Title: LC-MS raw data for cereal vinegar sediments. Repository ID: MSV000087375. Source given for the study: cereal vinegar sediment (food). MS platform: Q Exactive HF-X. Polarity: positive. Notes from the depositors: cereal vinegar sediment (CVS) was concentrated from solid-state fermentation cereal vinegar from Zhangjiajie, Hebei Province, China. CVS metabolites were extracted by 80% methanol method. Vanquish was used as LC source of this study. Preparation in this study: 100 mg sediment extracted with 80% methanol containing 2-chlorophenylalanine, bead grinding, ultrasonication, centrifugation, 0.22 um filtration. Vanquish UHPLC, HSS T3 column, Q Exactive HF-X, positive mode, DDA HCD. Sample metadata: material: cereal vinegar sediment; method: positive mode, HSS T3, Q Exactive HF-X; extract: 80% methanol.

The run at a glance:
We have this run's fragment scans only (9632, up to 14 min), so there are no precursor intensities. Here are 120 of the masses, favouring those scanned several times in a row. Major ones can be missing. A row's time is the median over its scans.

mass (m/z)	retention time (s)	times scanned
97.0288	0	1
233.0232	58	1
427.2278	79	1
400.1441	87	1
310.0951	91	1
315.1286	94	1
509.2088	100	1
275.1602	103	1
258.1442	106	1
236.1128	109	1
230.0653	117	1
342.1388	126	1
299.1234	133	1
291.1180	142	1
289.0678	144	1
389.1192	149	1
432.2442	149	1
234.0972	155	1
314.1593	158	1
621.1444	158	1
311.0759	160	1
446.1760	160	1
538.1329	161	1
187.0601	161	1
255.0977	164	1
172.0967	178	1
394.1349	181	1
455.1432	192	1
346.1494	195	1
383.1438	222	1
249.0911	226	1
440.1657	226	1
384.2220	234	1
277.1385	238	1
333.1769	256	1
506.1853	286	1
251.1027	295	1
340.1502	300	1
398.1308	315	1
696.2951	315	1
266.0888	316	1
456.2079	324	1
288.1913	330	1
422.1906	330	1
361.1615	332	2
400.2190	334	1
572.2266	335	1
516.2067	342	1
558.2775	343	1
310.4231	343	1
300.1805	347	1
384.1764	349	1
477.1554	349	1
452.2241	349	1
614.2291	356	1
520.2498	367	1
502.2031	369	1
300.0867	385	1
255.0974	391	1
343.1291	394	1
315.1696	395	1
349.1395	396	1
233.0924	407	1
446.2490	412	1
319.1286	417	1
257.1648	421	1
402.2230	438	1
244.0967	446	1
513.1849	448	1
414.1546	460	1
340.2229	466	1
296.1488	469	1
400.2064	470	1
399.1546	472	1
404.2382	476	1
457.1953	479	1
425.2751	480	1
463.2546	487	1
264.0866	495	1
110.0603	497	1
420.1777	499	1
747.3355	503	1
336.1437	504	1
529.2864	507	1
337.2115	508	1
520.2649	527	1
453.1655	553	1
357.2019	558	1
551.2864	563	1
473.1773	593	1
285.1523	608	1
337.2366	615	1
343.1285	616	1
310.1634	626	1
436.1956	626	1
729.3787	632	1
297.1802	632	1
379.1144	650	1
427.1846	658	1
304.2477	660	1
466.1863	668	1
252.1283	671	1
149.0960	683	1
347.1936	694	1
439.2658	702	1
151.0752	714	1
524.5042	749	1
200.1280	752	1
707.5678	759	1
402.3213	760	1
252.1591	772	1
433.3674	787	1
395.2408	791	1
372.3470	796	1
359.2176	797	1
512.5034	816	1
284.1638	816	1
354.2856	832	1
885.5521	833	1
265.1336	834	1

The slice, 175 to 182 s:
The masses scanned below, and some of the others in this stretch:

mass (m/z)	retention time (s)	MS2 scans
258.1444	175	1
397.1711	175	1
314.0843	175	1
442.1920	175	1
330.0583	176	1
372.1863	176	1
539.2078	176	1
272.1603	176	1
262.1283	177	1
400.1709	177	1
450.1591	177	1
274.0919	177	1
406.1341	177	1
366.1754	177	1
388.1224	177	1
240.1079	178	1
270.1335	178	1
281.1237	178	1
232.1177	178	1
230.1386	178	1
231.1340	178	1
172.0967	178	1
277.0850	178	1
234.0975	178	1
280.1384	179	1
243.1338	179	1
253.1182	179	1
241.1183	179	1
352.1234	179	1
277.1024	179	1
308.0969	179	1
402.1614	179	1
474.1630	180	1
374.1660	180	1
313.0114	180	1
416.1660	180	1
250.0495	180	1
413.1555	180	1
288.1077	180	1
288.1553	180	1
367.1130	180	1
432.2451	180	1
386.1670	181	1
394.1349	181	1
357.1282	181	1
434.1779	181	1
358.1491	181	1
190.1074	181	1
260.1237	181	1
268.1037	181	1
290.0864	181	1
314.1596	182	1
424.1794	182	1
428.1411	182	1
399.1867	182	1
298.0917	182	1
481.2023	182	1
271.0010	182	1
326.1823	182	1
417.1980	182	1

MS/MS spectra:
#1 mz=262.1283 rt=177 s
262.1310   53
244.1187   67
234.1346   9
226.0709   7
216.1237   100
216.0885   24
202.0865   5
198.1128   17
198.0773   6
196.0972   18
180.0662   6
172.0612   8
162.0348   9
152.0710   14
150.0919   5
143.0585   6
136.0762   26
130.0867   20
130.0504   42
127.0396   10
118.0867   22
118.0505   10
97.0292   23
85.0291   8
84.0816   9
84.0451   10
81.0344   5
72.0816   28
The ion is C11H20NO6+. (p = 0.99). Class: Carboxylic acids and derivatives.
Structure candidates for C11H21NO7 [M+H-H2O]+, most likely first: N-(1-Deoxy-1-fructosyl)valine, CC(C)C(NCC1(O)OC(CO)C(O)C1O)C(=O)O: 8%; CC(C)C(NCC(=O)C(O)C(O)C(O)CO)C(=O)O: 4%; none of these: 88%
Peak assignments: 262.1310 C11H20NO6+ precursor; 244.1187 C11H18NO5+; 234.1346 C10H20NO5+; 216.1237 C10H18NO4+; 216.0885 C9H14NO5+; 198.1128 C10H16NO3+; 198.0773 C9H12NO4+; 196.0972 C10H14NO3+; 180.0662 C9H10NO3+; 172.0612 C7H10NO4+; 152.0710 C8H10NO2+; 150.0919 C9H12NO+; 136.0762 C8H10NO+; 130.0867 C6H12NO2+; 130.0504 C5H8NO3+; 127.0396 C6H7O3+; 118.0867 C5H12NO2+; 118.0505 C4H8NO3+; 97.0292 C5H5O2+; 85.0291 C4H5O2+; 84.0816 C5H10N+; 84.0451 C4H6NO+; 81.0344 C5H5O+; 72.0816 C4H10N+

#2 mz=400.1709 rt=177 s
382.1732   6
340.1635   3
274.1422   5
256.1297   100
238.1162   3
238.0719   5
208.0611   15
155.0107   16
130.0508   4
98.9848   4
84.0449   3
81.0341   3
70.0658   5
Tentative formulas, best first: C17H26N3O8+ 0.21.

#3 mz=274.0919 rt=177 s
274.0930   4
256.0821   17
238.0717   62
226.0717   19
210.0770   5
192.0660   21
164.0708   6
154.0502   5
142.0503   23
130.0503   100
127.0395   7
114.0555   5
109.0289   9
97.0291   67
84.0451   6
The ion is C11H16NO7+. (p = 0.99). Class: Carboxylic acids and derivatives.
Structure candidates for C11H17NO8 [M+H-H2O]+, most likely first: N-Fructosyl pyroglutamate, O=C(O)C1CCC(=O)N1CC1(O)OC(CO)C(O)C1O: 12%; O=C(O)C1CCC(=O)N1CC1(O)OCC(O)C(O)C1O: 7%; O=C(CN1C(=O)CCC1C(=O)O)C(O)C(O)C(O)CO: 4%; none of these: 77%
Peak assignments: 274.0930 C11H16NO7+ precursor; 256.0821 C11H14NO6+; 238.0717 C11H12NO5+; 226.0717 C10H12NO5+; 210.0770 C10H12NO4+; 192.0660 C10H10NO3+; 164.0708 C9H10NO2+; 154.0502 C7H8NO3+; 142.0503 C6H8NO3+; 130.0503 C5H8NO3+; 127.0395 C6H7O3+; 114.0555 C5H8NO2+; 109.0289 C6H5O2+; 97.0291 C5H5O2+; 84.0451 C4H6NO+

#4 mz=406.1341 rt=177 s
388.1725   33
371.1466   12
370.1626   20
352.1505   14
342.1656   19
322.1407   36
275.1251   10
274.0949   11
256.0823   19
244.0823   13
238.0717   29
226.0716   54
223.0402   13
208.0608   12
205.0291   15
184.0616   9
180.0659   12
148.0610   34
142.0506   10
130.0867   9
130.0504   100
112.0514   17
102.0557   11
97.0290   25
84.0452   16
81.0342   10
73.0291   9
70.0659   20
The ion is C16H24NO11+. (p = 0.95).
Peak assignments: 256.0823 C11H14NO6+; 244.0823 C10H14NO6+; 238.0717 C11H12NO5+; 226.0716 C10H12NO5+; 208.0608 C10H10NO4+; 184.0616 C8H10NO4+; 180.0659 C9H10NO3+; 148.0610 C5H10NO4+; 142.0506 C6H8NO3+; 130.0867 C6H12NO2+; 130.0504 C5H8NO3+; 102.0557 C4H8NO2+; 97.0290 C5H5O2+; 84.0452 C4H6NO+; 81.0342 C5H5O+; 73.0291 C3H5O2+; 70.0659 C4H8N+

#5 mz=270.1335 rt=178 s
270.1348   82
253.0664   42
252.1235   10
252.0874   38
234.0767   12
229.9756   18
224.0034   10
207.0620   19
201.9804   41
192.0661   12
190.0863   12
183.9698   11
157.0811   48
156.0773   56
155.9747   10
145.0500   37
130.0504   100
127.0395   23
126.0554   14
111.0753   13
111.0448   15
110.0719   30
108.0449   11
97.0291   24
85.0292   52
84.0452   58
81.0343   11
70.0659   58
Best ion formula, uncertain: C13H20NO5+. This spectrum alone may not be enough to confirm it. (p = 0.74).
Peak assignments: 270.1348 C13H20NO5+ precursor; 252.1235 C13H18NO4+; 192.0661 C10H10NO3+; 190.0863 C11H12NO2+; 145.0500 C6H9O4+; 130.0504 C5H8NO3+; 127.0395 C6H7O3+; 126.0554 C6H8NO2+; 111.0448 C6H7O2+; 108.0449 C6H6NO+; 97.0291 C5H5O2+; 85.0292 C4H5O2+; 84.0452 C4H6NO+; 81.0343 C5H5O+; 70.0659 C4H8N+

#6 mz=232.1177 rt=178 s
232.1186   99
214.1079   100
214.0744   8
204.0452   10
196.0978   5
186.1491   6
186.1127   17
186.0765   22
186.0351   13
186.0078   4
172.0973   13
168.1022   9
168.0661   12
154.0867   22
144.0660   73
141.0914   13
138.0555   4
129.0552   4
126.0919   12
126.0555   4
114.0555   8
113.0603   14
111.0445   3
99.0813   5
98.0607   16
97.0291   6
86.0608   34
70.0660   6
The ion is C10H18NO5+. (p = 1.00).
Peak assignments: 232.1186 C10H18NO5+ precursor; 214.1079 C10H16NO4+; 196.0978 C10H14NO3+; 186.1127 C9H16NO3+; 186.0765 C8H12NO4+; 172.0973 C8H14NO3+; 168.1022 C9H14NO2+; 168.0661 C8H10NO3+; 154.0867 C8H12NO2+; 144.0660 C6H10NO3+; 141.0914 C8H13O2+; 126.0919 C7H12NO+; 114.0555 C5H8NO2+; 113.0603 C6H9O2+; 99.0813 C6H11O+; 98.0607 C5H8NO+; 97.0291 C5H5O2+; 86.0608 C4H8NO+; 70.0660 C4H8N+

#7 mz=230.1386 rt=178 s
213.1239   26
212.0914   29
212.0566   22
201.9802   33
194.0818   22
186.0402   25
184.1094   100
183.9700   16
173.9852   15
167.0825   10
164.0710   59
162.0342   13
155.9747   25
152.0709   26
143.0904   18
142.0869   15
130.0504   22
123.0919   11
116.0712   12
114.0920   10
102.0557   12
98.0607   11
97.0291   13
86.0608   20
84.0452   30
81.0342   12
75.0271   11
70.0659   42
The ion is C11H20NO4+. (p = 0.96).
Peak assignments: 164.0710 C9H10NO2+; 152.0709 C8H10NO2+; 142.0869 C7H12NO2+; 130.0504 C5H8NO3+; 116.0712 C5H10NO2+; 114.0920 C6H12NO+; 102.0557 C4H8NO2+; 98.0607 C5H8NO+; 97.0291 C5H5O2+; 86.0608 C4H8NO+; 84.0452 C4H6NO+; 81.0342 C5H5O+; 70.0659 C4H8N+

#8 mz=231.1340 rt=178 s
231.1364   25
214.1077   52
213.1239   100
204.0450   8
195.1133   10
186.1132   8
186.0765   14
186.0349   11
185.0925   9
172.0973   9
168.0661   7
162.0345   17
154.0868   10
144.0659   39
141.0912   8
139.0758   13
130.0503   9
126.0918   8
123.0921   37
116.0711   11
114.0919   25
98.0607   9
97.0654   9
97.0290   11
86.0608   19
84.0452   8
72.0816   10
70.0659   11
The ion is C10H19N2O4+. (p = 0.99).
Peak assignments: 231.1364 C10H19N2O4+ precursor; 214.1077 C10H16NO4+; 213.1239 C10H17N2O3+; 195.1133 C10H15N2O2+; 186.1132 C9H16NO3+; 186.0765 C8H12NO4+; 185.0925 C8H13N2O3+; 172.0973 C8H14NO3+; 168.0661 C8H10NO3+; 154.0868 C8H12NO2+; 144.0659 C6H10NO3+; 141.0912 C8H13O2+; 139.0758 C8H11O2+; 130.0503 C5H8NO3+; 126.0918 C7H12NO+; 123.0921 C7H11N2+; 116.0711 C5H10NO2+; 114.0919 C6H12NO+; 98.0607 C5H8NO+; 97.0654 C6H9O+; 97.0290 C5H5O2+; 86.0608 C4H8NO+; 84.0452 C4H6NO+; 72.0816 C4H10N+; 70.0659 C4H8N+

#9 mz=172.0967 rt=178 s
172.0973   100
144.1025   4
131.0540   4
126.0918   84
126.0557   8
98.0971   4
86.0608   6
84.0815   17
The ion is C8H14NO3+. (p = 1.00). Class: Carboxylic acids and derivatives.
Peak assignments: 172.0973 C8H14NO3+ precursor; 144.1025 C7H14NO2+; 126.0918 C7H12NO+; 126.0557 C6H8NO2+; 98.0971 C6H12N+; 86.0608 C4H8NO+; 84.0815 C5H10N+

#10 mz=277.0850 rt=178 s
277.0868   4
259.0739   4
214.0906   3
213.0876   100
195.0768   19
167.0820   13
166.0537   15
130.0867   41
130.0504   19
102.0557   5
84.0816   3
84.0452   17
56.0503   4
The ion is C10H17N2O5S+. (p = 1.00).
Peak assignments: 277.0868 C10H17N2O5S+ precursor; 213.0876 C9H13N2O4+; 195.0768 C9H11N2O3+; 167.0820 C8H11N2O2+; 166.0537 C5H12NO3S+; 130.0867 C6H12NO2+; 130.0504 C5H8NO3+; 102.0557 C4H8NO2+; 84.0452 C4H6NO+; 56.0503 C3H6N+

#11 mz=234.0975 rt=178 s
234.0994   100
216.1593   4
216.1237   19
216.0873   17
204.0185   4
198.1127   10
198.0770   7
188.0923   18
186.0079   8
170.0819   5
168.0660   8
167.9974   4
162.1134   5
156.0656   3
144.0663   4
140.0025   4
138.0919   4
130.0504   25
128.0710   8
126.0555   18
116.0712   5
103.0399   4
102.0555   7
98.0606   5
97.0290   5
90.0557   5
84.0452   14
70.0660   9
The ion is C9H16NO6+. (p = 0.98).
Structure candidates for C9H17NO7 [M+H-H2O]+, most likely first: CC(NC(C=O)C(O)C(O)C(O)CO)C(=O)O: 10%; none of these: 90%
Peak assignments: 234.0994 C9H16NO6+ precursor; 216.0873 C9H14NO5+; 198.0770 C9H12NO4+; 188.0923 C8H14NO4+; 170.0819 C8H12NO3+; 168.0660 C8H10NO3+; 162.1134 C7H16NO3+; 156.0656 C7H10NO3+; 144.0663 C6H10NO3+; 138.0919 C8H12NO+; 130.0504 C5H8NO3+; 128.0710 C6H10NO2+; 126.0555 C6H8NO2+; 116.0712 C5H10NO2+; 103.0399 C4H7O3+; 102.0555 C4H8NO2+; 98.0606 C5H8NO+; 97.0290 C5H5O2+; 90.0557 C3H8NO2+; 84.0452 C4H6NO+; 70.0660 C4H8N+

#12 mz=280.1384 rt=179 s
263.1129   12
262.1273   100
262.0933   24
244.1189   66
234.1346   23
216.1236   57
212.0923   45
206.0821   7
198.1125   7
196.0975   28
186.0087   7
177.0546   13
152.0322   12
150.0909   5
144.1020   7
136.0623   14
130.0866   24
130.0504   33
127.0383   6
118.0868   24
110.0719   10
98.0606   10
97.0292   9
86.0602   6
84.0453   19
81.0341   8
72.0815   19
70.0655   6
Ion C11H22NO7+, likely [M+H]+ of C11H21NO7; structure open. (p = 0.98).
Peak assignments: 263.1129 C11H19O7+; 244.1189 C11H18NO5+; 234.1346 C10H20NO5+; 216.1236 C10H18NO4+; 212.0923 C10H14NO4+; 198.1125 C10H16NO3+; 196.0975 C10H14NO3+; 177.0546 C10H9O3+; 144.1020 C7H14NO2+; 130.0866 C6H12NO2+; 130.0504 C5H8NO3+; 118.0868 C5H12NO2+; 98.0606 C5H8NO+; 97.0292 C5H5O2+; 86.0602 C4H8NO+; 84.0453 C4H6NO+; 81.0341 C5H5O+; 72.0815 C4H10N+; 70.0655 C4H8N+

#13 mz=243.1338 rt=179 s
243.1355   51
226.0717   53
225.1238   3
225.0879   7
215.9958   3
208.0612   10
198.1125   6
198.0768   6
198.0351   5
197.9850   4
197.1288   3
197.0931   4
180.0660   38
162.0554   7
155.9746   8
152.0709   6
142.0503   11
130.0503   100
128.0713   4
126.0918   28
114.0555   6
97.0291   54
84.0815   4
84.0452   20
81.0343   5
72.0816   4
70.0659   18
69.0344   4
The ion is C11H19N2O4+. (p = 0.99).
Peak assignments: 243.1355 C11H19N2O4+ precursor; 198.1125 C10H16NO3+; 198.0768 C9H12NO4+; 197.0931 C9H13N2O3+; 180.0660 C9H10NO3+; 162.0554 C9H8NO2+; 152.0709 C8H10NO2+; 142.0503 C6H8NO3+; 130.0503 C5H8NO3+; 126.0918 C7H12NO+; 114.0555 C5H8NO2+; 97.0291 C5H5O2+; 84.0452 C4H6NO+; 81.0343 C5H5O+; 70.0659 C4H8N+

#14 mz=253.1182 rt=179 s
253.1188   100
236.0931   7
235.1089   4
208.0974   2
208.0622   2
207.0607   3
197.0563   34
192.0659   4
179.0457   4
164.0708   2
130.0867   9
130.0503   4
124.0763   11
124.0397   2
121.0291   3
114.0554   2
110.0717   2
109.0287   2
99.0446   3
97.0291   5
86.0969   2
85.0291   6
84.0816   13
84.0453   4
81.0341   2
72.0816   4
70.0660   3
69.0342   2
The ion is C12H17N2O4+. (p = 0.99).
Peak assignments: 253.1188 C12H17N2O4+ precursor; 236.0931 C12H14NO4+; 235.1089 C12H15N2O3+; 208.0974 C11H14NO3+; 208.0622 C10H10NO4+; 197.0563 C8H9N2O4+; 192.0659 C10H10NO3+; 179.0457 C8H7N2O3+; 164.0708 C9H10NO2+; 130.0867 C6H12NO2+; 130.0503 C5H8NO3+; 124.0763 C7H10NO+; 124.0397 C6H6NO2+; 121.0291 C7H5O2+; 114.0554 C5H8NO2+; 109.0287 C6H5O2+; 99.0446 C5H7O2+; 97.0291 C5H5O2+; 86.0969 C5H12N+; 85.0291 C4H5O2+; 84.0816 C5H10N+; 84.0453 C4H6NO+; 81.0341 C5H5O+; 72.0816 C4H10N+; 70.0660 C4H8N+; 69.0342 C4H5O+

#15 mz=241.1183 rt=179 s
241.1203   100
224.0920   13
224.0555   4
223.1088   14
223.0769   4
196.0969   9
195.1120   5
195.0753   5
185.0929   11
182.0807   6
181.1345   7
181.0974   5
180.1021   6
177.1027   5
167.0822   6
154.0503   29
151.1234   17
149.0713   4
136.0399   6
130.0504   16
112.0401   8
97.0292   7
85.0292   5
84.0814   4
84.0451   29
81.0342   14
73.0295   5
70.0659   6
The ion is C11H17N2O4+. (p = 0.96). Class: Carboxylic acids and derivatives.
Peak assignments: 241.1203 C11H17N2O4+ precursor; 224.0920 C11H14NO4+; 223.1088 C11H15N2O3+; 196.0969 C10H14NO3+; 185.0929 C8H13N2O3+; 181.0974 C9H13N2O2+; 180.1021 C10H14NO2+; 177.1027 C10H13N2O+; 167.0822 C8H11N2O2+; 154.0503 C7H8NO3+; 151.1234 C9H15N2+; 149.0713 C8H9N2O+; 136.0399 C7H6NO2+; 130.0504 C5H8NO3+; 112.0401 C5H6NO2+; 97.0292 C5H5O2+; 85.0292 C4H5O2+; 84.0814 C5H10N+; 84.0451 C4H6NO+; 81.0342 C5H5O+; 73.0295 C3H5O2+; 70.0659 C4H8N+

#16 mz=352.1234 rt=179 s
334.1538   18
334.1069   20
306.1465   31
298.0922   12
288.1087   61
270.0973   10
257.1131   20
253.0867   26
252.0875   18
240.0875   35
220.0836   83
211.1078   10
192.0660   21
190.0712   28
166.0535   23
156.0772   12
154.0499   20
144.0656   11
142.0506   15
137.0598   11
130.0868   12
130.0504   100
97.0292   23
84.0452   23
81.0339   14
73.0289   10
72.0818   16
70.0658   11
Ion C13H22NO10+, likely [M+H]+ of C13H21NO10; structure open. (p = 0.94).
Peak assignments: 288.1087 C12H18NO7+; 252.0875 C12H14NO5+; 240.0875 C11H14NO5+; 192.0660 C10H10NO3+; 190.0712 C7H12NO5+; 154.0499 C7H8NO3+; 144.0656 C6H10NO3+; 142.0506 C6H8NO3+; 137.0598 C8H9O2+; 130.0868 C6H12NO2+; 130.0504 C5H8NO3+; 97.0292 C5H5O2+; 84.0452 C4H6NO+; 81.0339 C5H5O+; 73.0289 C3H5O2+; 72.0818 C4H10N+; 70.0658 C4H8N+

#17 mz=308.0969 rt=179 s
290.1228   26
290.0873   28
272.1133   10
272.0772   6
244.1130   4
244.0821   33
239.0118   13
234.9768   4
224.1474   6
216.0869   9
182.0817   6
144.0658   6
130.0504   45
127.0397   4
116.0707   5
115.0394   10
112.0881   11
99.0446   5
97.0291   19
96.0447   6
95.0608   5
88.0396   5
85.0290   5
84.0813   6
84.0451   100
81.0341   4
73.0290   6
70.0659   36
Best ion formula, uncertain: C11H18NO9+. (p = 0.83). Class: Carboxylic acids and derivatives.
Peak assignments: 272.0772 C11H14NO7+; 244.0821 C10H14NO6+; 216.0869 C9H14NO5+; 182.0817 C9H12NO3+; 144.0658 C6H10NO3+; 130.0504 C5H8NO3+; 116.0707 C5H10NO2+; 115.0394 C5H7O3+; 99.0446 C5H7O2+; 97.0291 C5H5O2+; 96.0447 C5H6NO+; 88.0396 C3H6NO2+; 85.0290 C4H5O2+; 84.0813 C5H10N+; 84.0451 C4H6NO+; 81.0341 C5H5O+; 73.0290 C3H5O2+; 70.0659 C4H8N+

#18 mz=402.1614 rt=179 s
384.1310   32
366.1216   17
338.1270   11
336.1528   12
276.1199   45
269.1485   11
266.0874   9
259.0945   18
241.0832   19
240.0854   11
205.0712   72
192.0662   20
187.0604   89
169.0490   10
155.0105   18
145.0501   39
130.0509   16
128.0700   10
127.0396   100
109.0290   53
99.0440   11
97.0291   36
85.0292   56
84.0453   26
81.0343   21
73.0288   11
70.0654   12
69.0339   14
The ion is C14H28NO12+. (p = 0.91).
Peak assignments: 266.0874 C9H16NO8+; 205.0712 C8H13O6+; 192.0662 C10H10NO3+; 187.0604 C8H11O5+; 145.0501 C6H9O4+; 127.0396 C6H7O3+; 109.0290 C6H5O2+; 99.0440 C5H7O2+; 97.0291 C5H5O2+; 85.0292 C4H5O2+; 81.0343 C5H5O+; 73.0288 C3H5O2+; 69.0339 C4H5O+

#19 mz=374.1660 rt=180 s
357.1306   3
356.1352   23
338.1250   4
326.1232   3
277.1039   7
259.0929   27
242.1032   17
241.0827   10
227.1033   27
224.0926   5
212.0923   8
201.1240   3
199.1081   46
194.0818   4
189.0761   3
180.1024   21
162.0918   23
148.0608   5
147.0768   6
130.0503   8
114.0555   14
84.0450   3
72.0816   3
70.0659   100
Fragments with one fitting formula: 147.0768 C5H11N2O3+, 130.0503 C5H8NO3+, 114.0555 C5H8NO2+, 70.0659 C4H8N+. Commonly read as 70.0659 (proline immonium), though other structures fit.

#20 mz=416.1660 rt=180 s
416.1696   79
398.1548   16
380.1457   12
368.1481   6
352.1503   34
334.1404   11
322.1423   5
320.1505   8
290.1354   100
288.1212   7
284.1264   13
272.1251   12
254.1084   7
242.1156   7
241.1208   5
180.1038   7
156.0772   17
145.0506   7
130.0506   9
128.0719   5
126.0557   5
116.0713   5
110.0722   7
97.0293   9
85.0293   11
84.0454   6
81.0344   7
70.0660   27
Best ion formula, uncertain: C17H26N3O9+. (p = 0.72).
Peak assignments: 416.1696 C17H26N3O9+ precursor; 380.1457 C17H22N3O7+; 368.1481 C16H22N3O7+; 334.1404 C16H20N3O5+; 322.1423 C15H20N3O5+; 290.1354 C11H20N3O6+; 288.1212 C11H18N3O6+; 284.1264 C14H20O6+•; 272.1251 C11H18N3O5+; 156.0772 C6H10N3O2+; 145.0506 C6H9O4+; 130.0506 C5H8NO3+; 128.0719 C6H10NO2+; 126.0557 C6H8NO2+; 116.0713 C5H10NO2+; 110.0722 C5H8N3+; 97.0293 C5H5O2+; 85.0293 C4H5O2+; 84.0454 C4H6NO+; 81.0344 C5H5O+; 70.0660 C4H8N+

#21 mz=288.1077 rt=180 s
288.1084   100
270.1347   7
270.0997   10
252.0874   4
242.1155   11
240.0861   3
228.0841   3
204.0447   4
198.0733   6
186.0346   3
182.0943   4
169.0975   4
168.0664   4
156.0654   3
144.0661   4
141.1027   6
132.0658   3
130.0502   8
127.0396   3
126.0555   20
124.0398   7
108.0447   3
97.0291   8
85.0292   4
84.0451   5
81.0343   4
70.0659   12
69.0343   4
The ion is C12H18NO7+. (p = 0.99).
Peak assignments: 288.1084 C12H18NO7+ precursor; 252.0874 C12H14NO5+; 182.0943 C10H14O3+•; 168.0664 C8H10NO3+; 156.0654 C7H10NO3+; 144.0661 C6H10NO3+; 132.0658 C5H10NO3+; 130.0502 C5H8NO3+; 127.0396 C6H7O3+; 126.0555 C6H8NO2+; 124.0398 C6H6NO2+; 108.0447 C6H6NO+; 97.0291 C5H5O2+; 85.0292 C4H5O2+; 84.0451 C4H6NO+; 81.0343 C5H5O+; 70.0659 C4H8N+; 69.0343 C4H5O+

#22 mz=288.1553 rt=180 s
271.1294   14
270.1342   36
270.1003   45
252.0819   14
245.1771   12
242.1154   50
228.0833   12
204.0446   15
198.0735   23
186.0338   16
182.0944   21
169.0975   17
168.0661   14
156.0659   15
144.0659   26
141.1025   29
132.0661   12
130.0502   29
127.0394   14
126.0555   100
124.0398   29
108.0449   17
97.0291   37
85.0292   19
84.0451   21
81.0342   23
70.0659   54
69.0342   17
Ion C12H22N3O5+, likely [M+H]+ of C12H21N3O5; structure open. (p = 0.80).
Peak assignments: 271.1294 C12H19N2O5+; 242.1154 C10H16N3O4+; 182.0944 C10H14O3+•; 169.0975 C8H13N2O2+; 168.0661 C8H10NO3+; 156.0659 C7H10NO3+; 144.0659 C6H10NO3+; 141.1025 C7H13N2O+; 132.0661 C5H10NO3+; 130.0502 C5H8NO3+; 127.0394 C6H7O3+; 126.0555 C6H8NO2+; 124.0398 C6H6NO2+; 108.0449 C6H6NO+; 97.0291 C5H5O2+; 85.0292 C4H5O2+; 84.0451 C4H6NO+; 81.0342 C5H5O+; 70.0659 C4H8N+; 69.0342 C4H5O+

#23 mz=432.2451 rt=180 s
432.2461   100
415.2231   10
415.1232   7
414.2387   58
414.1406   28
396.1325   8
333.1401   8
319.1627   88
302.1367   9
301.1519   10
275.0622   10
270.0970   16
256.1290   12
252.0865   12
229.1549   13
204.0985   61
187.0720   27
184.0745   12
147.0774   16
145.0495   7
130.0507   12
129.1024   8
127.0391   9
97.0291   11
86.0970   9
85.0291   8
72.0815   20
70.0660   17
Fragments with one fitting formula: 147.0774 C5H11N2O3+, 130.0507 C5H8NO3+, 129.1024 C6H13N2O+, 127.0391 C6H7O3+, 97.0291 C5H5O2+, 86.0970 C5H12N+, 85.0291 C4H5O2+, 72.0815 C4H10N+, 70.0660 C4H8N+. Commonly read as 70.0660 (proline immonium), though other structures fit.

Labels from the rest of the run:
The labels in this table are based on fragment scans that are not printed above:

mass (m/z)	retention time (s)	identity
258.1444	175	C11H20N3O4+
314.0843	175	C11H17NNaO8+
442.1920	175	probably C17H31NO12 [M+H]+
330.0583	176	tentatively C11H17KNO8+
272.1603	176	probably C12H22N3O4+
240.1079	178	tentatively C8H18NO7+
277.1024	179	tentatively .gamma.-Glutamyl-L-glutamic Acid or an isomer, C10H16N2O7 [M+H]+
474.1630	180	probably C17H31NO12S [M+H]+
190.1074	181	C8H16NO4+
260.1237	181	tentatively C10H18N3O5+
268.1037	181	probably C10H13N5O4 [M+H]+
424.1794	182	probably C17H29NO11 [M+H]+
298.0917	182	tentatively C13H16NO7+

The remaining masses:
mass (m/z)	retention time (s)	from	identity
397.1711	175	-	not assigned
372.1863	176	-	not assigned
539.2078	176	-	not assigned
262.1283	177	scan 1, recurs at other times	C11H20NO6+ (perhaps background, or a peak's tail)
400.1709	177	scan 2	not assigned
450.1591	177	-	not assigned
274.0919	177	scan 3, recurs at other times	C11H16NO7+ (perhaps background, or a peak's tail)
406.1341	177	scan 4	C16H24NO11+
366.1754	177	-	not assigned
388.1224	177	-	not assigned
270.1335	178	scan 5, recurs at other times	tentatively C13H20NO5+ (perhaps background, or a peak's tail)
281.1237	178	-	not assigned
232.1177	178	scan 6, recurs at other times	C10H18NO5+ (perhaps background, or a peak's tail)
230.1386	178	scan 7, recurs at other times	C11H20NO4+ (perhaps background, or a peak's tail)
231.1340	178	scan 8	C10H19N2O4+
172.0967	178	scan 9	C8H14NO3+
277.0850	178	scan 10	C10H17N2O5S+
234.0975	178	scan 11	C9H16NO6+
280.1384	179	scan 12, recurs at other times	probably C11H21NO7 [M+H]+ (perhaps background, or a peak's tail)
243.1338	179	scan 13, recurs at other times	C11H19N2O4+ (perhaps background, or a peak's tail)
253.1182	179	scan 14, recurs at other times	C12H17N2O4+ (perhaps background, or a peak's tail)
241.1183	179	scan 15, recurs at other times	C11H17N2O4+ (perhaps background, or a peak's tail)
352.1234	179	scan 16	probably C13H21NO10 [M+H]+
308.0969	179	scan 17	tentatively C11H18NO9+
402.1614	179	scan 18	C14H28NO12+
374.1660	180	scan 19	not assigned
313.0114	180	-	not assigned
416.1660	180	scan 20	tentatively C17H26N3O9+
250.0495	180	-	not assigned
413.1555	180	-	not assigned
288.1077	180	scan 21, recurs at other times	C12H18NO7+ (perhaps background, or a peak's tail)
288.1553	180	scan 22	probably C12H21N3O5 [M+H]+
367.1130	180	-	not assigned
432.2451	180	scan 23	not assigned
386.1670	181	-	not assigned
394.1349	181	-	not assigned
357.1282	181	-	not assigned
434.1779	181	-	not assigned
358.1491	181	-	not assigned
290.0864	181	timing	probably [M+Na]+ of the molecule that gives 268.1037 (C10H13N5O4)
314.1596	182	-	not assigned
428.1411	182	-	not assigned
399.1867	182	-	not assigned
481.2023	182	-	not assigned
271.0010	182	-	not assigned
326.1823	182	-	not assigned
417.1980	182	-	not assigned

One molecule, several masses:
- At 181 s, 2 masses probably come from one molecule, C10H13N5O4: 268.1037 [M+H]+ and 290.0864 [M+Na]+.